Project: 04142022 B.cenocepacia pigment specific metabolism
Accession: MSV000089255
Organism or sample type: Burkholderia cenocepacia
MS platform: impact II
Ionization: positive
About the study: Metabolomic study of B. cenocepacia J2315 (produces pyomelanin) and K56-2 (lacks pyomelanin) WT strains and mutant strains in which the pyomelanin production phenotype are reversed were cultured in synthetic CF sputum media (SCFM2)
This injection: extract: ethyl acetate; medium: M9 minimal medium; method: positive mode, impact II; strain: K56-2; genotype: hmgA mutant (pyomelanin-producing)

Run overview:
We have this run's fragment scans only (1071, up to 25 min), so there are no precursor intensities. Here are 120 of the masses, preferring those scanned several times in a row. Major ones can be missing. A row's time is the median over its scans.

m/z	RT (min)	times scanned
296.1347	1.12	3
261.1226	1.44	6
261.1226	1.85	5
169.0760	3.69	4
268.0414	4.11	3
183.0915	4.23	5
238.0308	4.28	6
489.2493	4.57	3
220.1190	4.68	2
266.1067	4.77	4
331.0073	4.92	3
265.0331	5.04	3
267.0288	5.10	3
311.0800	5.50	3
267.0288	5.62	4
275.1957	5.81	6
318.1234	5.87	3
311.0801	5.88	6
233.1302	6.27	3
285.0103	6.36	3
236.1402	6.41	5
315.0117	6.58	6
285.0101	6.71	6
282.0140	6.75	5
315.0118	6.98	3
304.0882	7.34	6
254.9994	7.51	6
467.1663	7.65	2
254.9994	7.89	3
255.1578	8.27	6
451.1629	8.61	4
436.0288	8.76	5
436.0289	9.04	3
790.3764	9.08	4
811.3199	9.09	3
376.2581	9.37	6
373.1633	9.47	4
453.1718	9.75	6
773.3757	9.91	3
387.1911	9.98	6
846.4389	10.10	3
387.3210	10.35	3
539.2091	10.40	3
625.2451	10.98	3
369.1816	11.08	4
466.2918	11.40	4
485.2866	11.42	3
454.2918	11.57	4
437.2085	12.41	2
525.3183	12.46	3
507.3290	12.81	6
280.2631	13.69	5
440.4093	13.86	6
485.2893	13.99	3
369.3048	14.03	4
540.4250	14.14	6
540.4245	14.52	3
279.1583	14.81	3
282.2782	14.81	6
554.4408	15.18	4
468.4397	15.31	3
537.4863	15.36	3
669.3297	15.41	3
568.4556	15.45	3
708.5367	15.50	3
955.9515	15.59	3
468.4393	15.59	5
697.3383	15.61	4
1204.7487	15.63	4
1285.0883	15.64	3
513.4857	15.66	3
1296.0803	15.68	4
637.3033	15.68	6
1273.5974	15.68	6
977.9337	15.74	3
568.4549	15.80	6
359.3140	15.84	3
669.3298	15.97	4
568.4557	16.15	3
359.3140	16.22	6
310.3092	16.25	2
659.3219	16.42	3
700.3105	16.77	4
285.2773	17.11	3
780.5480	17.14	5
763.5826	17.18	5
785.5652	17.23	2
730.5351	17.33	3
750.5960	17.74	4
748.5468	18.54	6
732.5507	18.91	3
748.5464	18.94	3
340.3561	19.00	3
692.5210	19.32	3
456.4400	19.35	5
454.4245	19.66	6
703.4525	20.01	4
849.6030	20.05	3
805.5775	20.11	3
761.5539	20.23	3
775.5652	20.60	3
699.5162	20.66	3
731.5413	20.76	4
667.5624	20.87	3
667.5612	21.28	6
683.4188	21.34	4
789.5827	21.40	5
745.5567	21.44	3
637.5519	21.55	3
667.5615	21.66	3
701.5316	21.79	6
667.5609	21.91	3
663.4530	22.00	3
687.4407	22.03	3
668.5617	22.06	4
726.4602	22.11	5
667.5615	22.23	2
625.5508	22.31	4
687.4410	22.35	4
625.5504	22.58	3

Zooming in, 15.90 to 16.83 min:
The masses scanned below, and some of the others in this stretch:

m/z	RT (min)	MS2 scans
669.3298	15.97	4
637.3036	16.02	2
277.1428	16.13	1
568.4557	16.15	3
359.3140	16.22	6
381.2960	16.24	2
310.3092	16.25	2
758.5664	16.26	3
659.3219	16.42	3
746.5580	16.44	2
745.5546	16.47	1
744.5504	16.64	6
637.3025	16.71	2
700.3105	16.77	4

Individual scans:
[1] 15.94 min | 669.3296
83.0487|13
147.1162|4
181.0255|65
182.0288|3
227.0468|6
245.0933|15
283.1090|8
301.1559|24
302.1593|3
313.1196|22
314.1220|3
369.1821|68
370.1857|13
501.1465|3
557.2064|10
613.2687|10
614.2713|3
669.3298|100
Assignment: Best ion formula, uncertain: C34H55O9P2+.
Peaks:
  m/z 669.3298 C34H55O9P2+ (precursor)
  m/z 613.2687 C30H47O9P2+ (C4H8 lost)
  m/z 557.2064 C26H39O9P2+
  m/z 369.1821 C19H30O5P+
  m/z 301.1559 C15H26O4P+
  m/z 283.1090 C14H20O4P+
  m/z 245.0933 C11H18O4P+
  m/z 227.0468 C10H12O4P+
  m/z 181.0255 C5H10O5P+
  m/z 147.1162 C11H15+
  m/z 83.0487 C5H7O+

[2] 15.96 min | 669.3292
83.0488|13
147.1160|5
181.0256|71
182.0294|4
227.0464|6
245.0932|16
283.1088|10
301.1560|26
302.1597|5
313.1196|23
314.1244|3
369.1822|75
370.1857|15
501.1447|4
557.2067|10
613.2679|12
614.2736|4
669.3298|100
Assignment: Best ion formula, uncertain: C34H55O9P2+.
Peaks:
  m/z 669.3298 C34H55O9P2+ (precursor)
  m/z 613.2679 C30H47O9P2+ (C4H8 lost)
  m/z 557.2067 C26H39O9P2+
  m/z 501.1447 C22H31O9P2+
  m/z 369.1822 C19H30O5P+
  m/z 283.1088 C14H20O4P+
  m/z 245.0932 C11H18O4P+
  m/z 227.0464 C10H12O4P+
  m/z 181.0256 C5H10O5P+
  m/z 147.1160 C11H15+
  m/z 83.0488 C5H7O+

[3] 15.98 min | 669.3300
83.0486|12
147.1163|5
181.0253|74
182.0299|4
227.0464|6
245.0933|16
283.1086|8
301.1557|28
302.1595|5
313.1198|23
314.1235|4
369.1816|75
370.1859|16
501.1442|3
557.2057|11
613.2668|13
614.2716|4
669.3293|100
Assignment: Best ion formula, uncertain: C34H55O9P2+.
Peaks:
  m/z 669.3293 C34H55O9P2+ (precursor)
  m/z 613.2668 C30H47O9P2+ (C4H8 lost)
  m/z 557.2057 C26H39O9P2+
  m/z 501.1442 C22H31O9P2+
  m/z 369.1816 C19H30O5P+
  m/z 301.1557 C15H26O4P+
  m/z 283.1086 C14H20O4P+
  m/z 245.0933 C11H18O4P+
  m/z 227.0464 C10H12O4P+
  m/z 181.0253 C5H10O5P+
  m/z 147.1163 C11H15+
  m/z 83.0486 C5H7O+

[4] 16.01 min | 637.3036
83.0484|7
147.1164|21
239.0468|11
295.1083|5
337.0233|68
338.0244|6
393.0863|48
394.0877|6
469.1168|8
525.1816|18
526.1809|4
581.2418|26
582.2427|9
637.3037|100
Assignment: Best ion formula, uncertain: C33H51O8P2+.
Peaks:
  m/z 637.3037 C33H51O8P2+ (precursor)
  m/z 581.2418 C29H43O8P2+ (C4H8 lost)
  m/z 525.1816 C25H35O8P2+
  m/z 469.1168 C21H27O8P2+
  m/z 393.0863 C15H23O8P2+
  m/z 295.1083 C15H20O4P+
  m/z 239.0468 C11H12O4P+
  m/z 147.1164 C11H15+
  m/z 83.0484 C5H7O+
Structure candidates for C33H50O8P2 [M+H]+, most likely first:
  CC(C)(C)c1ccc(OP2(=O)OCC3(CO2)COP(=O)(Oc2ccc(C(C)(C)C)cc2C(C)(C)C)OC3)c(C(C)(C)C)c1 0.47
  not listed 0.53

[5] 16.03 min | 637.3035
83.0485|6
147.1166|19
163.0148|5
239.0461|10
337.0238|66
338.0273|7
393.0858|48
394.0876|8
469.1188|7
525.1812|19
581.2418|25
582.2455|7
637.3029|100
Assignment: Best ion formula, uncertain: C33H51O8P2+.
Peaks:
  m/z 637.3029 C33H51O8P2+ (precursor)
  m/z 581.2418 C29H43O8P2+ (C4H8 lost)
  m/z 525.1812 C25H35O8P2+
  m/z 469.1188 C21H27O8P2+
  m/z 393.0858 C15H23O8P2+
  m/z 239.0461 C11H12O4P+
  m/z 163.0148 C5H8O4P+
  m/z 147.1166 C11H15+
  m/z 83.0485 C5H7O+
Structure candidates for C33H50O8P2 [M+H]+, most likely first:
  CC(C)(C)c1ccc(OP2(=O)OCC3(CO2)COP(=O)(Oc2ccc(C(C)(C)C)cc2C(C)(C)C)OC3)c(C(C)(C)C)c1 0.47
  not listed 0.53

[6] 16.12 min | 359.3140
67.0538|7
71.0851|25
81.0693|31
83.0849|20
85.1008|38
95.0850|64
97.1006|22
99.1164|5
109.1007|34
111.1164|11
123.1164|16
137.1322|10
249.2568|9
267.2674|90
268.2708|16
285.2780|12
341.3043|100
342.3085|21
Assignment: C21H42O4, seen as [M+H]+: MG 18:0. The spectrum gives chain length, not branching or attachment site.
Peaks:
  m/z 341.3043 C21H41O3+ (H2O lost)
  m/z 285.2780 C18H37O2+ (C3H6O2 lost)
  m/z 267.2674 C18H35O+ (C3H8O3 lost)
  m/z 249.2568 C18H33+
  m/z 137.1322 C10H17+
  m/z 123.1164 C9H15+
  m/z 111.1164 C8H15+
  m/z 109.1007 C8H13+
  m/z 99.1164 C7H15+
  m/z 97.1006 C7H13+
  m/z 95.0850 C7H11+
  m/z 85.1008 C6H13+
  m/z 83.0849 C6H11+
  m/z 81.0693 C6H9+
  m/z 71.0851 C5H11+
  m/z 67.0538 C5H7+

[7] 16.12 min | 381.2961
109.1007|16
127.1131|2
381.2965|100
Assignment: Elutes with scan 6, and the two masses fit one molecule, C21H42O4, as [M+H]+ there and [M+Na]+ here. Likely the lipid MG 18:0 (C21H42O4, [M+Na]+). Another ion of the same compound would help confirm this.
Peaks:
  m/z 381.2965 C21H42NaO4+ (precursor)
  m/z 109.1007 C8H13+

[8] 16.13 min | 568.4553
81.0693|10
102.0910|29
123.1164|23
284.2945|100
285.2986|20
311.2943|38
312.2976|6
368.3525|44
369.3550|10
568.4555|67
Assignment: C33H62NO6+; most likely C33H61NO6 as [M+H]+. No structure assigned. This scan alone may not settle the call.
Peaks:
  m/z 568.4555 C33H62NO6+ (precursor)
  m/z 368.3525 C23H46NO2+
  m/z 311.2943 C20H39O2+
  m/z 284.2945 C18H38NO+
  m/z 123.1164 C9H15+
  m/z 102.0910 C5H12NO+
  m/z 81.0693 C6H9+
Structure candidates for C33H61NO6 [M+H]+, most likely first:
  CCCCCCCCCCCCCCCCCC(=O)OCCN1C(C)(C)CC(OC(=O)CCC(=O)O)CC1(C)C (in silico) 0.18
  not listed 0.82

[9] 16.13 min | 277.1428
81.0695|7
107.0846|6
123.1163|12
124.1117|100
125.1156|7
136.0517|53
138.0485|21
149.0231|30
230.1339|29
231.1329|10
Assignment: Small ions: 124.1117 C8H14N+, 123.1163 C9H15+, 107.0846 C8H11+, 81.0695 C6H9+.

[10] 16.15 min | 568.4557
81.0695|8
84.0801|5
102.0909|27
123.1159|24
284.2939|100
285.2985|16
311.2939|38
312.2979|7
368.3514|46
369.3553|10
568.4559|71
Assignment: C33H62NO6+; most likely C33H61NO6 as [M+H]+. No structure assigned. Class: Fatty Acyls. This scan alone may not settle the call.
Peaks:
  m/z 568.4559 C33H62NO6+ (precursor)
  m/z 368.3514 C23H46NO2+
  m/z 311.2939 C20H39O2+
  m/z 284.2939 C18H38NO+
  m/z 123.1159 C9H15+
  m/z 102.0909 C5H12NO+
  m/z 84.0801 C5H10N+
  m/z 81.0695 C6H9+
Structure candidates for C33H61NO6 [M+H]+, most likely first:
  CCCCCCCCCCCCCCCCCC(=O)OCCN1C(C)(C)CC(OC(=O)CCC(=O)O)CC1(C)C (in silico) 0.18
  not listed 0.82

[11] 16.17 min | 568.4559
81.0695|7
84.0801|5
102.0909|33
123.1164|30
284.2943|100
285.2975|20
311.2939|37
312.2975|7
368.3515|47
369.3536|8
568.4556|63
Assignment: C33H62NO6+; most likely C33H61NO6 as [M+H]+. No structure assigned. Class: Fatty Acyls. This scan alone may not settle the call.
Peaks:
  m/z 568.4556 C33H62NO6+ (precursor)
  m/z 368.3515 C23H46NO2+
  m/z 311.2939 C20H39O2+
  m/z 284.2943 C18H38NO+
  m/z 123.1164 C9H15+
  m/z 102.0909 C5H12NO+
  m/z 84.0801 C5H10N+
  m/z 81.0695 C6H9+
Structure candidates for C33H61NO6 [M+H]+, most likely first:
  CCCCCCCCCCCCCCCCCC(=O)OCCN1C(C)(C)CC(OC(=O)CCC(=O)O)CC1(C)C (in silico) 0.18
  not listed 0.82

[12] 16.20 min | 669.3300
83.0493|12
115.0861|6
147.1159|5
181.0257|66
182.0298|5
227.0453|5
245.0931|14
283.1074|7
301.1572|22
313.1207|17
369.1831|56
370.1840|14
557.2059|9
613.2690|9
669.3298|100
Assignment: Best ion formula, uncertain: C34H55O9P2+.
Peaks:
  m/z 669.3298 C34H55O9P2+ (precursor)
  m/z 613.2690 C30H47O9P2+ (C4H8 lost)
  m/z 557.2059 C26H39O9P2+
  m/z 369.1831 C19H30O5P+
  m/z 283.1074 C14H20O4P+
  m/z 245.0931 C11H18O4P+
  m/z 227.0453 C10H12O4P+
  m/z 181.0257 C5H10O5P+
  m/z 147.1159 C11H15+
  m/z 83.0493 C5H7O+

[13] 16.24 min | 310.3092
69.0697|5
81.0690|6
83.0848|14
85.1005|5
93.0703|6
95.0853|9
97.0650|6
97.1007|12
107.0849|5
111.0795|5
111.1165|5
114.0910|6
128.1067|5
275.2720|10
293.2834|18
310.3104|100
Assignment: Likely the lipid FA 20:1 amide (C20H39NO, [M+H]+).
Peaks:
  m/z 310.3104 C20H40NO+ (precursor)
  m/z 293.2834 C20H37O+ (NH3 lost)
  m/z 275.2720 C20H35+ (H2O + NH3 lost)
  m/z 128.1067 C7H14NO+
  m/z 114.0910 C6H12NO+
  m/z 111.1165 C8H15+
  m/z 111.0795 C7H11O+
  m/z 107.0849 C8H11+
  m/z 97.1007 C7H13+
  m/z 97.0650 C6H9O+
  m/z 95.0853 C7H11+
  m/z 93.0703 C7H9+
  m/z 85.1005 C6H13+
  m/z 83.0848 C6H11+
  m/z 81.0690 C6H9+
  m/z 69.0697 C5H9+

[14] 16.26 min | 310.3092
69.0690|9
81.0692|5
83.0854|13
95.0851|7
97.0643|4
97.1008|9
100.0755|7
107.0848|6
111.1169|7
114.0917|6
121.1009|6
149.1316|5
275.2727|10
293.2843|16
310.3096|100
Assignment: C20H40NO+; most likely C20H39NO as [M+H]+. No structure assigned.
Peaks:
  m/z 310.3096 C20H40NO+ (precursor)
  m/z 293.2843 C20H37O+ (NH3 lost)
  m/z 275.2727 C20H35+ (H2O + NH3 lost)
  m/z 149.1316 C11H17+
  m/z 121.1009 C9H13+
  m/z 114.0917 C6H12NO+
  m/z 111.1169 C8H15+
  m/z 107.0848 C8H11+
  m/z 100.0755 C5H10NO+
  m/z 97.1008 C7H13+
  m/z 97.0643 C6H9O+
  m/z 95.0851 C7H11+
  m/z 83.0854 C6H11+
  m/z 81.0692 C6H9+
  m/z 69.0690 C5H9+

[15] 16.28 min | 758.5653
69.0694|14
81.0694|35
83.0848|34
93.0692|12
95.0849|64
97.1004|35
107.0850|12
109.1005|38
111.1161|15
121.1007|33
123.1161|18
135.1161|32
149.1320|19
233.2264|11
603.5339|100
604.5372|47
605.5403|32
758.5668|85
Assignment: The ion is C42H81NO8P+.
Peaks:
  m/z 758.5668 C42H81NO8P+ (precursor)
  m/z 603.5339 C39H71O4+
  m/z 233.2264 C17H29+
  m/z 149.1320 C11H17+
  m/z 135.1161 C10H15+
  m/z 123.1161 C9H15+
  m/z 121.1007 C9H13+
  m/z 111.1161 C8H15+
  m/z 109.1005 C8H13+
  m/z 107.0850 C8H11+
  m/z 97.1004 C7H13+
  m/z 95.0849 C7H11+
  m/z 93.0692 C7H9+
  m/z 83.0848 C6H11+
  m/z 81.0694 C6H9+
  m/z 69.0694 C5H9+

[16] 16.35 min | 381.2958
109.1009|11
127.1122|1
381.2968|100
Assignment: This mass peaks at the same time as that of scan 6, and the two masses fit one molecule, C21H42O4, as [M+H]+ there and [M+Na]+ here. Likely the lipid MG 18:0 (C21H42O4, [M+Na]+). Another ion of the same compound would help confirm this.
Peaks:
  m/z 381.2968 C21H42NaO4+ (precursor)
  m/z 127.1122 C8H15O+
  m/z 109.1009 C8H13+

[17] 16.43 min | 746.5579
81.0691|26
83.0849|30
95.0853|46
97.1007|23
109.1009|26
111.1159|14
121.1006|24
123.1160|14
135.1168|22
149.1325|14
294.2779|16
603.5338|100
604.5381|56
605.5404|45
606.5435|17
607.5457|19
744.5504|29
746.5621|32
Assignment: Likely the lipid PE 36:2 (C41H78NO8P, [M+H]+). The selected precursor is its M+2 isotope peak.

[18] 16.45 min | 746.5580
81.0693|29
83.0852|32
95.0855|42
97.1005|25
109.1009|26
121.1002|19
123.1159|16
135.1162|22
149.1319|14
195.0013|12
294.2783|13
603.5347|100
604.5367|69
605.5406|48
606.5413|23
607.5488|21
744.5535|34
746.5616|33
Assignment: Likely the lipid PE 36:2 (C41H78NO8P, [M+H]+). The selected precursor is its M+2 isotope peak.

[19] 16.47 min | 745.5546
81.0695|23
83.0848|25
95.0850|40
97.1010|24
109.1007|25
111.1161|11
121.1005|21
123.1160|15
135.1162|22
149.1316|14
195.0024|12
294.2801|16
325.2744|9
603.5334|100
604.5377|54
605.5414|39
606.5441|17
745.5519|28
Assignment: Likely the lipid PE 36:2 (C41H78NO8P, [M+H]+). The selected precursor is its M+1 isotope peak.

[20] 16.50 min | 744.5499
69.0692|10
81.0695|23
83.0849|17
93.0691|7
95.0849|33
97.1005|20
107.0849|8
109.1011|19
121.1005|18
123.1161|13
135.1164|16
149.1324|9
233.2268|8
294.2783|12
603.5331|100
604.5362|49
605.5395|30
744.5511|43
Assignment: Level 3: PE 36:2 | C41H78NO8P | [M+H]+. Only the total of carbons and double bonds is known.
Peaks:
  m/z 744.5511 C41H79NO8P+ (precursor)
  m/z 603.5331 C39H71O4+
  m/z 294.2783 C19H36NO+
  m/z 233.2268 C17H29+
  m/z 149.1324 C11H17+
  m/z 135.1164 C10H15+
  m/z 123.1161 C9H15+
  m/z 121.1005 C9H13+
  m/z 109.1011 C8H13+
  m/z 107.0849 C8H11+
  m/z 97.1005 C7H13+
  m/z 95.0849 C7H11+
  m/z 93.0691 C7H9+
  m/z 83.0849 C6H11+
  m/z 81.0695 C6H9+
  m/z 69.0692 C5H9+

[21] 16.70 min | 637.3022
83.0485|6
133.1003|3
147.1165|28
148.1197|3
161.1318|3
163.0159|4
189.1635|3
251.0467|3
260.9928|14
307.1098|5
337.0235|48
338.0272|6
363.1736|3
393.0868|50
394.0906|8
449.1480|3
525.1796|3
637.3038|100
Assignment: Small ions: 161.1318 C12H17+, 147.1165 C11H15+, 133.1003 C10H13+.

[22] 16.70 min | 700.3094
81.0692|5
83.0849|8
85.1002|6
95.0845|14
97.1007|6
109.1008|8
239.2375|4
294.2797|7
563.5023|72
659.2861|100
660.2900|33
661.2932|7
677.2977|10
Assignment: Small ions: 109.1008 C8H13+, 97.1007 C7H13+, 95.0845 C7H11+, 85.1002 C6H13+, 83.0849 C6H11+.

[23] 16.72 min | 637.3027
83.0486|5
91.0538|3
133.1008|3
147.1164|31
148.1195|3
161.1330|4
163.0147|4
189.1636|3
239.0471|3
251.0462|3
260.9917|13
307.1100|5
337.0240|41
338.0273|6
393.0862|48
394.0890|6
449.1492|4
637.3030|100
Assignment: Small ions: 161.1330 C12H17+, 147.1164 C11H15+, 133.1008 C10H13+, 91.0538 C7H7+.

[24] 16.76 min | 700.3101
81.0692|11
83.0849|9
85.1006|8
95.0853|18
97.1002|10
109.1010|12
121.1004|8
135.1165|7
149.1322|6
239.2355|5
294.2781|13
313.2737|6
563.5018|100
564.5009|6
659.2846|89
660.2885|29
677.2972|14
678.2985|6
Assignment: Small ions: 149.1322 C11H17+, 135.1165 C10H15+, 121.1004 C9H13+, 109.1010 C8H13+, 97.1002 C7H13+, 95.0853 C7H11+, 85.1006 C6H13+, 83.0849 C6H11+, 81.0692 C6H9+.

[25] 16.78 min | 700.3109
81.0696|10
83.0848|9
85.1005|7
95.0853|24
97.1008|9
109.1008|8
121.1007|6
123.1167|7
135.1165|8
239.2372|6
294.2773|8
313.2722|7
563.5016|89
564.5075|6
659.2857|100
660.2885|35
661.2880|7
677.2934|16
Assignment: Small ions: 135.1165 C10H15+, 123.1167 C9H15+, 121.1007 C9H13+, 109.1008 C8H13+, 97.1008 C7H13+, 95.0853 C7H11+, 85.1005 C6H13+, 83.0848 C6H11+, 81.0696 C6H9+.

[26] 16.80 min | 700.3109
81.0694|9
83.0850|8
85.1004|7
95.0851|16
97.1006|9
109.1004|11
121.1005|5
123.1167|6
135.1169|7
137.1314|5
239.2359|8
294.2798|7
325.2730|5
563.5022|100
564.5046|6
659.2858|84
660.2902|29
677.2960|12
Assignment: Small ions: 135.1169 C10H15+, 123.1167 C9H15+, 109.1004 C8H13+, 97.1006 C7H13+, 95.0851 C7H11+, 85.1004 C6H13+, 83.0850 C6H11+, 81.0694 C6H9+.

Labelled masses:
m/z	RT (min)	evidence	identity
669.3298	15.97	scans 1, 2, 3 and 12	tentatively C34H55O9P2+
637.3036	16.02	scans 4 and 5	tentatively C33H51O8P2+
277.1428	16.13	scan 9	unlabelled
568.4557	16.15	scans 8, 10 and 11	probably C33H61NO6 [M+H]+
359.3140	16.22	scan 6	putatively MG 18:0, C21H42O4 [M+H]+
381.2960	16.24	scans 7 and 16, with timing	probably [M+Na]+ of the molecule that gives 359.3140 (putatively MG 18:0)
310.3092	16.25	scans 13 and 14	likely FA 20:1 amide, C20H39NO [M+H]+, usually a lab contaminant
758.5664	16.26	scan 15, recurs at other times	C42H81NO8P+ (perhaps background, or a peak's tail)
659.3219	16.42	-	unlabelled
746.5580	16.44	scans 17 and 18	perhaps an isotope peak of C41H79NO8P+
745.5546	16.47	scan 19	perhaps an isotope peak of C41H79NO8P+
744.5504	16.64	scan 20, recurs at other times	PE 36:2, C41H78NO8P [M+H]+ (perhaps background, or a peak's tail)
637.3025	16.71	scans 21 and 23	unlabelled
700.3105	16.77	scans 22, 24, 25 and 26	unlabelled

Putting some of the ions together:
- At 16.22 min, 2 masses probably come from one molecule, putatively MG 18:0 (C21H42O4): 359.3140 [M+H]+ and 381.2960 [M+Na]+.